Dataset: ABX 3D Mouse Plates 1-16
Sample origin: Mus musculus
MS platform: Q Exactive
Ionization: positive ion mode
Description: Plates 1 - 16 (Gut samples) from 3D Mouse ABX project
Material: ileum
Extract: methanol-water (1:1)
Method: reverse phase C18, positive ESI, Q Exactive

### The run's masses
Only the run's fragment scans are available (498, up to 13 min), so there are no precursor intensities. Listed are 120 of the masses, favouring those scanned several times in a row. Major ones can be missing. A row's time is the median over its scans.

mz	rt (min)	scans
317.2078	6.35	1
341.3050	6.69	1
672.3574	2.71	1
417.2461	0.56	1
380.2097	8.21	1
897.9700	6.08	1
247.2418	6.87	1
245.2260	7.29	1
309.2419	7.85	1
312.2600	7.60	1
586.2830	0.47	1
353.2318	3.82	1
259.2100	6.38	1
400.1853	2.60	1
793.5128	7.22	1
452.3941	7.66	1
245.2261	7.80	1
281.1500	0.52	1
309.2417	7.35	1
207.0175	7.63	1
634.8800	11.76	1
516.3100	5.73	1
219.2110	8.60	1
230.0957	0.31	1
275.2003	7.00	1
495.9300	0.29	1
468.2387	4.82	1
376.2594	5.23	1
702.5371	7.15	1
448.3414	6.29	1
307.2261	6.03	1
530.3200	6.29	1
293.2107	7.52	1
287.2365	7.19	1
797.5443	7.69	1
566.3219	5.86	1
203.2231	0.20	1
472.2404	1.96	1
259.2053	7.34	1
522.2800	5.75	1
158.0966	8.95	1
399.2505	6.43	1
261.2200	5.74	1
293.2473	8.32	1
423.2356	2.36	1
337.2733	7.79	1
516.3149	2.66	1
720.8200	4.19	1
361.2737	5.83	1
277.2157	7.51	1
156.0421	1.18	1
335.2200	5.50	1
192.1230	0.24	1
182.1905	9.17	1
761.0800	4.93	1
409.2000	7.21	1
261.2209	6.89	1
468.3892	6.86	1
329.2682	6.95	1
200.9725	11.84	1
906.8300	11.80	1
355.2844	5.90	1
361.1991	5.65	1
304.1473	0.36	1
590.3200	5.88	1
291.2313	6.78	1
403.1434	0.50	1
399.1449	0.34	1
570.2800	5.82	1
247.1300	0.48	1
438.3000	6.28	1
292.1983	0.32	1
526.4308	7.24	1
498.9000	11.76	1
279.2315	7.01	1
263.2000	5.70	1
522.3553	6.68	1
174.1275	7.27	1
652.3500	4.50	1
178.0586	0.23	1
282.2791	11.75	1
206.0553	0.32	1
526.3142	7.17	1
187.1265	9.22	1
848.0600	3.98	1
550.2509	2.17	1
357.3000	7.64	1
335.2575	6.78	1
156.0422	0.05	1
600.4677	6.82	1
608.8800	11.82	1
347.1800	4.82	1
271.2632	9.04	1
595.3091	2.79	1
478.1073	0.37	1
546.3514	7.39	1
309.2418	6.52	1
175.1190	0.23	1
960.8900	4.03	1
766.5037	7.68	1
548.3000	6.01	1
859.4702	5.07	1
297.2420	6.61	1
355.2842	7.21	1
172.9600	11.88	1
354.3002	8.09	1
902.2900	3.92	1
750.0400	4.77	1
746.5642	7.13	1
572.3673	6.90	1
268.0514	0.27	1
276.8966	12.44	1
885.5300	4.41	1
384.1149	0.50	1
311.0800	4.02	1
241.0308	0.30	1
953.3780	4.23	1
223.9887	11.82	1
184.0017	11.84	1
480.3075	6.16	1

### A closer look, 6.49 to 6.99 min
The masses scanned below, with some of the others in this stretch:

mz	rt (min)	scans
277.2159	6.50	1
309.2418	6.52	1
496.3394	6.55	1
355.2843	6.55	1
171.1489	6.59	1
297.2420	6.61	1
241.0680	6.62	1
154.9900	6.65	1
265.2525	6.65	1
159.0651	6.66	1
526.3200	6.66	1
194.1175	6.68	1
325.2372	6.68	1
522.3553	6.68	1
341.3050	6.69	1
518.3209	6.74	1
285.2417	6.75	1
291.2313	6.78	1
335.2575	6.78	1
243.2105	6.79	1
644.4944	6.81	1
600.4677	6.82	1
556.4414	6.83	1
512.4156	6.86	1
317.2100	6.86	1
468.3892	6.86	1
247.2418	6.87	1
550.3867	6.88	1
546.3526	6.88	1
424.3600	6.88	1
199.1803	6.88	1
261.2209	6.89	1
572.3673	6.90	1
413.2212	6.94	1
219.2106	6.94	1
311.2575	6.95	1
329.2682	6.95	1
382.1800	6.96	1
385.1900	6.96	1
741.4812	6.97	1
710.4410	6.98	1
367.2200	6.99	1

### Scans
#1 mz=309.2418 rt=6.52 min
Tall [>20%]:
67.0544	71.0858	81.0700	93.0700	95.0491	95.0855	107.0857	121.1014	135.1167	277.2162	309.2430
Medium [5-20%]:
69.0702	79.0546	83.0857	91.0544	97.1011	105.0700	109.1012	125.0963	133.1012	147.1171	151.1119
Probably FA 18:3;O methyl ester, C19H32O3, as [M+H]+.
Peak assignments:
- 67.0544: C5H7+
- 69.0702: C5H9+
- 71.0858: C5H11+
- 79.0546: C6H7+
- 81.0700: C6H9+
- 83.0857: C6H11+
- 91.0544: C7H7+
- 93.0700: C7H9+
- 95.0491: C6H7O+
- 95.0855: C7H11+
- 97.1011: C7H13+
- 105.0700: C8H9+
- 107.0857: C8H11+
- 109.1012: C8H13+
- 121.1014: C9H13+
- 125.0963: C8H13O+
- 133.1012: C10H13+
- 135.1167: C10H15+
- 147.1171: C11H15+
- 151.1119: C10H15O+
- 277.2162: C18H29O2+ (CH4O lost)
- 309.2430: precursor

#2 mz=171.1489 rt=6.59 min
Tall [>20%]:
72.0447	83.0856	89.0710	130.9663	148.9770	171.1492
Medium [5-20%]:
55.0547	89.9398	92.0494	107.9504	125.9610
Tentatively 3-Cyclohexyl-1,1-dimethylurea, CN(C)C(=O)NC1CCCCC1 or a related isomer (C9H18N2O, [M+H]+).
Chance of each structure for C9H18N2O [M+H]+:
- 3-Cyclohexyl-1,1-dimethylurea, CN(C)C(=O)NC1CCCCC1: 0.35
- something else: 0.65
Peak assignments:
- 55.0547: C4H7+
- 72.0447: C3H6NO+ (C6H13N lost)
- 83.0856: C6H11+ (C3H8N2O lost)
- 89.0710: C3H9N2O+ (C6H10 lost)
- 92.0494: C6H6N+
- 171.1492: precursor

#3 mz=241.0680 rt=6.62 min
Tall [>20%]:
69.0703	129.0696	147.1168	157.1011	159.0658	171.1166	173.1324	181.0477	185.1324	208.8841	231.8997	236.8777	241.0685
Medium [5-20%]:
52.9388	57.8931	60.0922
The ion is C9H14NaO6+. This scan alone may not settle the call.

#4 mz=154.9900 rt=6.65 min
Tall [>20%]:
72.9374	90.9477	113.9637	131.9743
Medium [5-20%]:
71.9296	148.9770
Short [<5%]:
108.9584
Likely inorganic or metal-containing ion.

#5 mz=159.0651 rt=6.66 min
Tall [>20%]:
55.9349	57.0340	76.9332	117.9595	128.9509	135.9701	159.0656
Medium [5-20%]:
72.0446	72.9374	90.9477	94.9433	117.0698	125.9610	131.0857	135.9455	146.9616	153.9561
Tentative composition C7H11O4+. This scan alone may not settle the call. Much of the strong signal is not assigned to this ion.

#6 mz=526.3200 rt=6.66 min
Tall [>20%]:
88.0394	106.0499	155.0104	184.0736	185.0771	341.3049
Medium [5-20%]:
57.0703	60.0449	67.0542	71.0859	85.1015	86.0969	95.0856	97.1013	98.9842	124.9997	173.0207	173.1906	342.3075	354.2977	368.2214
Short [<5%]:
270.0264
By mass alone: 173.1906 C11H25O+, 106.0499 C3H8NO3+, 97.1013 C7H13+, 95.0856 C7H11+, 88.0394 C3H6NO2+, 86.0969 C5H12N+, 85.1015 C6H13+, 71.0859 C5H11+, 67.0542 C5H7+, 60.0449 C2H6NO+, 57.0703 C4H9+.

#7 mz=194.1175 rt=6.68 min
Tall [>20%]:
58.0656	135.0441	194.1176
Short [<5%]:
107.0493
Tentatively (4-carboxyphenyl)methyl-trimethylazanium, C[N+](C)(C)Cc1ccc(C(=O)O)cc1 (C11H16NO2, [M]+).
Chance of each structure for C11H16NO2 [M]+:
- (4-carboxyphenyl)methyl-trimethylazanium, C[N+](C)(C)Cc1ccc(C(=O)O)cc1: 0.58
- (3-carboxyphenyl)methyl-trimethylazanium, C[N+](C)(C)Cc1cccc(C(=O)O)c1: 0.06
- something else: 0.36
Peak assignments:
- 58.0656: C3H8N+
- 107.0493: C7H7O+ (C4H9NO lost)
- 135.0441: C8H7O2+ (C3H9N lost)
- 194.1176: precursor

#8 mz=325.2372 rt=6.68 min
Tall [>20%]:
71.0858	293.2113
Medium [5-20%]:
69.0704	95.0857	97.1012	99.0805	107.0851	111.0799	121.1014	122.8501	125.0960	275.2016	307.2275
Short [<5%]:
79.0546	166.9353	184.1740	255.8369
Tentatively the lipid FA 18:3;O2 methyl ester (C19H32O4, [M+H]+).
Peak assignments:
- 69.0704: C5H9+
- 71.0858: C5H11+
- 79.0546: C6H7+
- 95.0857: C7H11+
- 97.1012: C7H13+
- 99.0805: C6H11O+
- 107.0851: C8H11+
- 111.0799: C7H11O+
- 121.1014: C9H13+
- 125.0960: C8H13O+
- 275.2016: C18H27O2+
- 293.2113: C18H29O3+ (CH4O lost)
- 307.2275: C19H31O3+ (H2O lost)

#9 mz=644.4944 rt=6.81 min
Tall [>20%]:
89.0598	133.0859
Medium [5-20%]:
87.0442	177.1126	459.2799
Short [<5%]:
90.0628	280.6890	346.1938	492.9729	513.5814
Ion C32H70NO11+, likely [M+NH4]+ of C32H66O11; structure open.
Chance of each structure for C32H66O11 [M+NH4]+:
- CCCCCCCCCCCCOCCOCCOCCOCCOCCOCCOCCOCCOCCOCCO: 0.37
- CC(C)CC(C)CC(CC(C)C)OCCOCCOCCOCCOCCOCCOCCOCCOCCOCCO: 0.06
- CCCCCCCCCCC(C)OCCOCCOCCOCCOCCOCCOCCOCCOCCOCCO (in silico): 0.04
- something else: 0.53
Peak assignments:
- 87.0442: C4H7O2+
- 89.0598: C4H9O2+
- 133.0859: C6H13O3+
- 177.1126: C8H17O4+
- 459.2799: C20H43O11+

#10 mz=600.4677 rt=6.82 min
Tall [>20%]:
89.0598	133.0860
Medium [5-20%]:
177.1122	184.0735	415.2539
Likely Polidocanol, CCCCCCCCCCCCOCCOCCOCCOCCOCCOCCOCCOCCOCCO or a close isomer (C30H62O10, [M+NH4]+).
Peak assignments:
- 89.0598: C4H9O2+
- 133.0860: C6H13O3+
- 177.1122: C8H17O4+
- 415.2539: C18H39O10+

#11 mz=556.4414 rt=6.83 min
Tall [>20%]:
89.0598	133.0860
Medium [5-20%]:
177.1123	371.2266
Likely Octaethylene glycol monododecyl ether, CCCCCCCCCCCCOCCOCCOCCOCCOCCOCCOCCOCCO or a close isomer (C28H58O9, [M+NH4]+).
Peak assignments:
- 89.0598: C4H9O2+
- 133.0860: C6H13O3+
- 177.1123: C8H17O4+
- 371.2266: C16H35O9+

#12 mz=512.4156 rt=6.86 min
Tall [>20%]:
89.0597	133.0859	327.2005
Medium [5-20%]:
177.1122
Ion C26H58NO8+, likely [M+NH4]+ of C26H54O8; structure open.
Peak assignments:
- 89.0597: C4H9O2+
- 133.0859: C6H13O3+
- 177.1122: C8H17O4+
- 327.2005: C14H31O8+

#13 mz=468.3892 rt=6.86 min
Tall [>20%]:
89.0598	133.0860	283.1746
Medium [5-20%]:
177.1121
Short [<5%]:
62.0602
Ion C24H54NO7+, likely [M+NH4]+ of C24H50O7; structure open.
Chance of each structure for C24H50O7 [M+NH4]+:
- Hexaethylene glycol monododecyl ether, CCCCCCCCCCCCOCCOCCOCCOCCOCCOCCO: 0.15
- CCCCCCCCCCC(C)OCCOCCOCCOCCOCCOCCO (in silico): 0.05
- CCCCCCCC(CCCC)OCCOCCOCCOCCOCCOCCO: 0.04
- something else: 0.76
Peak assignments:
- 283.1746: C12H27O7+

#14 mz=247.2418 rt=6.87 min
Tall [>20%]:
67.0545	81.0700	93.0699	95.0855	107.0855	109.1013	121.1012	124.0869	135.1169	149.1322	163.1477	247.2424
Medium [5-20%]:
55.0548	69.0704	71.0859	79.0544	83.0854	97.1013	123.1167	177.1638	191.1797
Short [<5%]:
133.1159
The ion is C18H31+.
Peak assignments:
- 55.0548: C4H7+
- 67.0545: C5H7+
- 69.0704: C5H9+
- 71.0859: C5H11+
- 79.0544: C6H7+
- 81.0700: C6H9+
- 83.0854: C6H11+
- 93.0699: C7H9+
- 95.0855: C7H11+
- 97.1013: C7H13+
- 107.0855: C8H11+
- 109.1013: C8H13+
- 121.1012: C9H13+
- 123.1167: C9H15+
- 135.1169: C10H15+
- 149.1322: C11H17+ (C7H14 lost)
- 163.1477: C12H19+ (C6H12 lost)
- 177.1638: C13H21+ (C5H10 lost)
- 191.1797: C14H23+ (C4H8 lost)
- 247.2424: precursor

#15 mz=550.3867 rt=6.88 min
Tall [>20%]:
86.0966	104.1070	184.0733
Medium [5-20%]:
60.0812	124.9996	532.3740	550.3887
lysophosphatidylcholine; LPC 20:1; C28H56NO7P; [M+H]+. Double-bond position and branching are not determined.
Peak assignments:
- 60.0812: C3H10N+
- 86.0966: C5H12N+
- 104.1070: C5H14NO+
- 124.9996: C2H6O4P+
- 184.0733: C5H15NO4P+
- 532.3740: C28H55NO6P+ (H2O lost)
- 550.3887: precursor

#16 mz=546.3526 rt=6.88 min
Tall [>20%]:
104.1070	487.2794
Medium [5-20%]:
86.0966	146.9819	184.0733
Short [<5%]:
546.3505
Ion C26H54NNaO7P+, likely [M+Na]+ of C26H54NO7P; structure open. Likely class: Glycerophospholipids.
Peak assignments:
- 86.0966: C5H12N+
- 104.1070: C5H14NO+
- 146.9819: C2H5NaO4P+
- 487.2794: C23H45NaO7P+ (C3H9N lost)
- 546.3505: precursor

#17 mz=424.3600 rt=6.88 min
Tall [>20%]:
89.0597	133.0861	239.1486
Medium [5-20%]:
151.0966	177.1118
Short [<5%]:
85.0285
By mass alone: 151.0966 C6H15O4+, 133.0861 C6H13O3+, 89.0597 C4H9O2+.

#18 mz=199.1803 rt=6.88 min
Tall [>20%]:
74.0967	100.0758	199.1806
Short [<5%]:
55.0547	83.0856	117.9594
Ion C11H23N2O+, likely [M+H]+ of C11H22N2O; structure open.
Chance of each structure for C11H22N2O [M+H]+:
- 3-cyclohexyl-1,1-diethylurea, CCN(CC)C(=O)NC1CCCCC1: 0.20
- something else: 0.80
Peak assignments:
- 55.0547: C4H7+
- 74.0967: C4H12N+
- 83.0856: C6H11+
- 100.0758: C5H10NO+ (C6H13N lost)
- 199.1806: precursor

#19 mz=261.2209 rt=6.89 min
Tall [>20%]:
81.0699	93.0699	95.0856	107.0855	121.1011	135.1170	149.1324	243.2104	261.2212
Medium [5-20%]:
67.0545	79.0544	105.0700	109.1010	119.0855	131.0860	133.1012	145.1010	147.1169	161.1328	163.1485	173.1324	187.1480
The ion is C18H29O+.
Peak assignments:
- 67.0545: C5H7+
- 79.0544: C6H7+
- 81.0699: C6H9+
- 93.0699: C7H9+
- 95.0856: C7H11+
- 105.0700: C8H9+
- 107.0855: C8H11+
- 109.1010: C8H13+
- 119.0855: C9H11+
- 121.1011: C9H13+
- 131.0860: C10H11+
- 133.1012: C10H13+
- 135.1170: C10H15+
- 145.1010: C11H13+
- 147.1169: C11H15+
- 149.1324: C11H17+
- 161.1328: C12H17+
- 163.1485: C12H19+ (C6H10O lost)
- 173.1324: C13H17+ (C5H12O lost)
- 187.1480: C14H19+ (C4H10O lost)
- 243.2104: C18H27+ (H2O lost)
- 261.2212: precursor

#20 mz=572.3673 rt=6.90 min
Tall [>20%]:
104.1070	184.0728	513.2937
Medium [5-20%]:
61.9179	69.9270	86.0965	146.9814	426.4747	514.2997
Comes out with scan 15, and the two masses fit one molecule, C28H56NO7P, as [M+H]+ there and [M+Na]+ here. So this ion is probably C28H56NNaO7P+.
Peak assignments:
- 86.0965: C5H12N+
- 104.1070: C5H14NO+
- 146.9814: C2H5NaO4P+
- 513.2937: C25H47NaO7P+ (C3H9N lost)

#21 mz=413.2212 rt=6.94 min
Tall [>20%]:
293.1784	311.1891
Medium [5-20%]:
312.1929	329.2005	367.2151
Formula candidates: C19H33N4O4S+ 0.53. If right, neutral C19H32N4O4S, [M+H]+. If C19H33N4O4S+: fragments: 367.2151 C18H31N4O2S+, 329.2005 C15H29N4O2S+, 311.1891 C15H27N4OS+.

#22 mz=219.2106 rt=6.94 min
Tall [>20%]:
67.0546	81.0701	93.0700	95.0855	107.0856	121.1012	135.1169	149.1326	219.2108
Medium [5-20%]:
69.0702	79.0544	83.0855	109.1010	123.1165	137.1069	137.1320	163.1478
The ion is C16H27+. Possibly formed in the source.
Peak assignments:
- 67.0546: C5H7+
- 69.0702: C5H9+
- 79.0544: C6H7+
- 81.0701: C6H9+
- 83.0855: C6H11+
- 93.0700: C7H9+
- 95.0855: C7H11+
- 107.0856: C8H11+
- 109.1010: C8H13+
- 121.1012: C9H13+ (C7H14 lost)
- 123.1165: C9H15+ (C7H12 lost)
- 135.1169: C10H15+ (C6H12 lost)
- 137.1320: C10H17+ (C6H10 lost)
- 149.1326: C11H17+ (C5H10 lost)
- 163.1478: C12H19+ (C4H8 lost)
- 219.2108: precursor

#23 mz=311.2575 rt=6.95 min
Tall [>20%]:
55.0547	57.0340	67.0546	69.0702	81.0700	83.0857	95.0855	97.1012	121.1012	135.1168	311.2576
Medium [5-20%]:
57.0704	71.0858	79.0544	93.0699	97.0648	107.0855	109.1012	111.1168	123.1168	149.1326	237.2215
The ion is C19H35O3+. Likely class: Glycerolipids.
Peak assignments:
- 55.0547: C4H7+
- 57.0340: C3H5O+
- 57.0704: C4H9+
- 67.0546: C5H7+
- 69.0702: C5H9+
- 71.0858: C5H11+
- 79.0544: C6H7+
- 81.0700: C6H9+
- 83.0857: C6H11+
- 93.0699: C7H9+
- 95.0855: C7H11+
- 97.0648: C6H9O+
- 97.1012: C7H13+
- 107.0855: C8H11+
- 109.1012: C8H13+
- 111.1168: C8H15+
- 121.1012: C9H13+
- 123.1168: C9H15+
- 135.1168: C10H15+
- 149.1326: C11H17+
- 237.2215: C16H29O+ (C3H6O2 lost)
- 311.2576: precursor

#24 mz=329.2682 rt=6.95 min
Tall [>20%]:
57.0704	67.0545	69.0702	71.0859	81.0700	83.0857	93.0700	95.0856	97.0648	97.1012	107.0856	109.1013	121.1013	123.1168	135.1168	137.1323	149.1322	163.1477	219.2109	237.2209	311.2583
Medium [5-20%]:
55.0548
Ion C19H37O4+, likely [M+H]+ of C19H36O4; structure open.
Peak assignments:
- 55.0548: C4H7+
- 57.0704: C4H9+
- 67.0545: C5H7+
- 69.0702: C5H9+
- 71.0859: C5H11+
- 81.0700: C6H9+
- 83.0857: C6H11+
- 93.0700: C7H9+
- 95.0856: C7H11+
- 97.0648: C6H9O+
- 97.1012: C7H13+
- 107.0856: C8H11+
- 109.1013: C8H13+
- 121.1013: C9H13+
- 123.1168: C9H15+
- 135.1168: C10H15+
- 137.1323: C10H17+
- 149.1322: C11H17+
- 163.1477: C12H19+
- 219.2109: C16H27+
- 237.2209: C16H29O+ (C3H8O3 lost)
- 311.2583: C19H35O3+ (H2O lost)

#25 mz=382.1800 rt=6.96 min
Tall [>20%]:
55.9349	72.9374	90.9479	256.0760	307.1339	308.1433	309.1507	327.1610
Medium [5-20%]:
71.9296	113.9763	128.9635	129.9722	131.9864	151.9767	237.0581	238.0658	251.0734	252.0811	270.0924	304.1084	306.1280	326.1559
Probably not a sample metabolite as such: iron adduct ion, FeC16H37NO3Cl+.

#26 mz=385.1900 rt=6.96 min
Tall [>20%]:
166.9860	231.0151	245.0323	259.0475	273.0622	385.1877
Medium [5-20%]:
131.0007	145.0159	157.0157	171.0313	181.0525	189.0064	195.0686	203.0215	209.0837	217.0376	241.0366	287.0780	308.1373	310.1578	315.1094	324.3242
Likely metal adduct ion.

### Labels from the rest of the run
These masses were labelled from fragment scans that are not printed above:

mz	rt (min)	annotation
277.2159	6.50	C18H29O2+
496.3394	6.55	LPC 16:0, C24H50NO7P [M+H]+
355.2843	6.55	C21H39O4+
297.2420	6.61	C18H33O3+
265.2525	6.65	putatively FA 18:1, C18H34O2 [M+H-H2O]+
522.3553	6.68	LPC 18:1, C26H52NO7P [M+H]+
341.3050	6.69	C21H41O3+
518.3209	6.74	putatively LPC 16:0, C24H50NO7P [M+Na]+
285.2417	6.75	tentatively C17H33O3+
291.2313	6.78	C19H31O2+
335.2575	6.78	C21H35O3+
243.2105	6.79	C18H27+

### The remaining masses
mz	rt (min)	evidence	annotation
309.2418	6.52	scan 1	likely FA 18:3;O methyl ester, C19H32O3 [M+H]+
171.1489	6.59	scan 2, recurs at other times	tentatively 3-Cyclohexyl-1,1-dimethylurea or an isomer, C9H18N2O [M+H]+ (perhaps background, or a peak's tail)
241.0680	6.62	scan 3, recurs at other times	probably C9H14NaO6+ (perhaps background, or a peak's tail)
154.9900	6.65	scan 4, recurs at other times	probably an inorganic or metal-containing ion (perhaps background, or a peak's tail)
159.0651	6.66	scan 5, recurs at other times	tentatively C7H11O4+ (the spectrum may be mixed) (perhaps background, or a peak's tail)
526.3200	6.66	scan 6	unassigned
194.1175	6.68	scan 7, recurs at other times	tentatively (4-carboxyphenyl)methyl-trimethylazanium, C11H16NO2 [M]+, usually a lab contaminant (perhaps background, or a peak's tail)
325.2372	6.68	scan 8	tentatively FA 18:3;O2 methyl ester, C19H32O4 [M+H]+
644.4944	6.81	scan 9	probably C32H66O11 [M+NH4]+, in a PEG-type series, so probably a contaminant
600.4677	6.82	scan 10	likely Polidocanol or an isomer, C30H62O10 [M+NH4]+, usually a lab contaminant
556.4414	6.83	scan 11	likely Octaethylene glycol monododecyl ether or an isomer, C28H58O9 [M+NH4]+, usually a lab contaminant
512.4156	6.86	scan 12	probably C26H54O8 [M+NH4]+, in a PEG-type series, so probably a contaminant
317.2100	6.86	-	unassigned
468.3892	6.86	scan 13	probably C24H50O7 [M+NH4]+, in a PEG-type series, so probably a contaminant
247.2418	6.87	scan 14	C18H31+
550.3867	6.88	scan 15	LPC 20:1, C28H56NO7P [M+H]+
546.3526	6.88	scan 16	probably C26H54NO7P [M+Na]+
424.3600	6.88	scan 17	unassigned
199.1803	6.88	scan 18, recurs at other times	probably C11H22N2O [M+H]+ (perhaps background, or a peak's tail)
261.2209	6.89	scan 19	C18H29O+
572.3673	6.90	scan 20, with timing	probably [M+Na]+ of the molecule that gives 550.3867 (LPC 20:1)
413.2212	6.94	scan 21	unassigned
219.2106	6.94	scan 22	C16H27+
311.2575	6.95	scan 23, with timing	probably [M+H-H2O]+ of the molecule that gives 329.2682 (C19H36O4)
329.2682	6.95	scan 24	probably C19H36O4 [M+H]+
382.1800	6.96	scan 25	probably an iron adduct ion
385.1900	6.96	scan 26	probably a metal adduct ion
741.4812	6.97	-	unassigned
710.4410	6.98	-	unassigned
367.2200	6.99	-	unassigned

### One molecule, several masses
- At 6.88 min, 2 masses probably come from one molecule, LPC 20:1 (C28H56NO7P): 550.3867 [M+H]+ and 572.3673 [M+Na]+.
- At 6.95 min, 2 masses probably come from one molecule, C19H36O4: 329.2682 [M+H]+ and 311.2575 [M+H-H2O]+.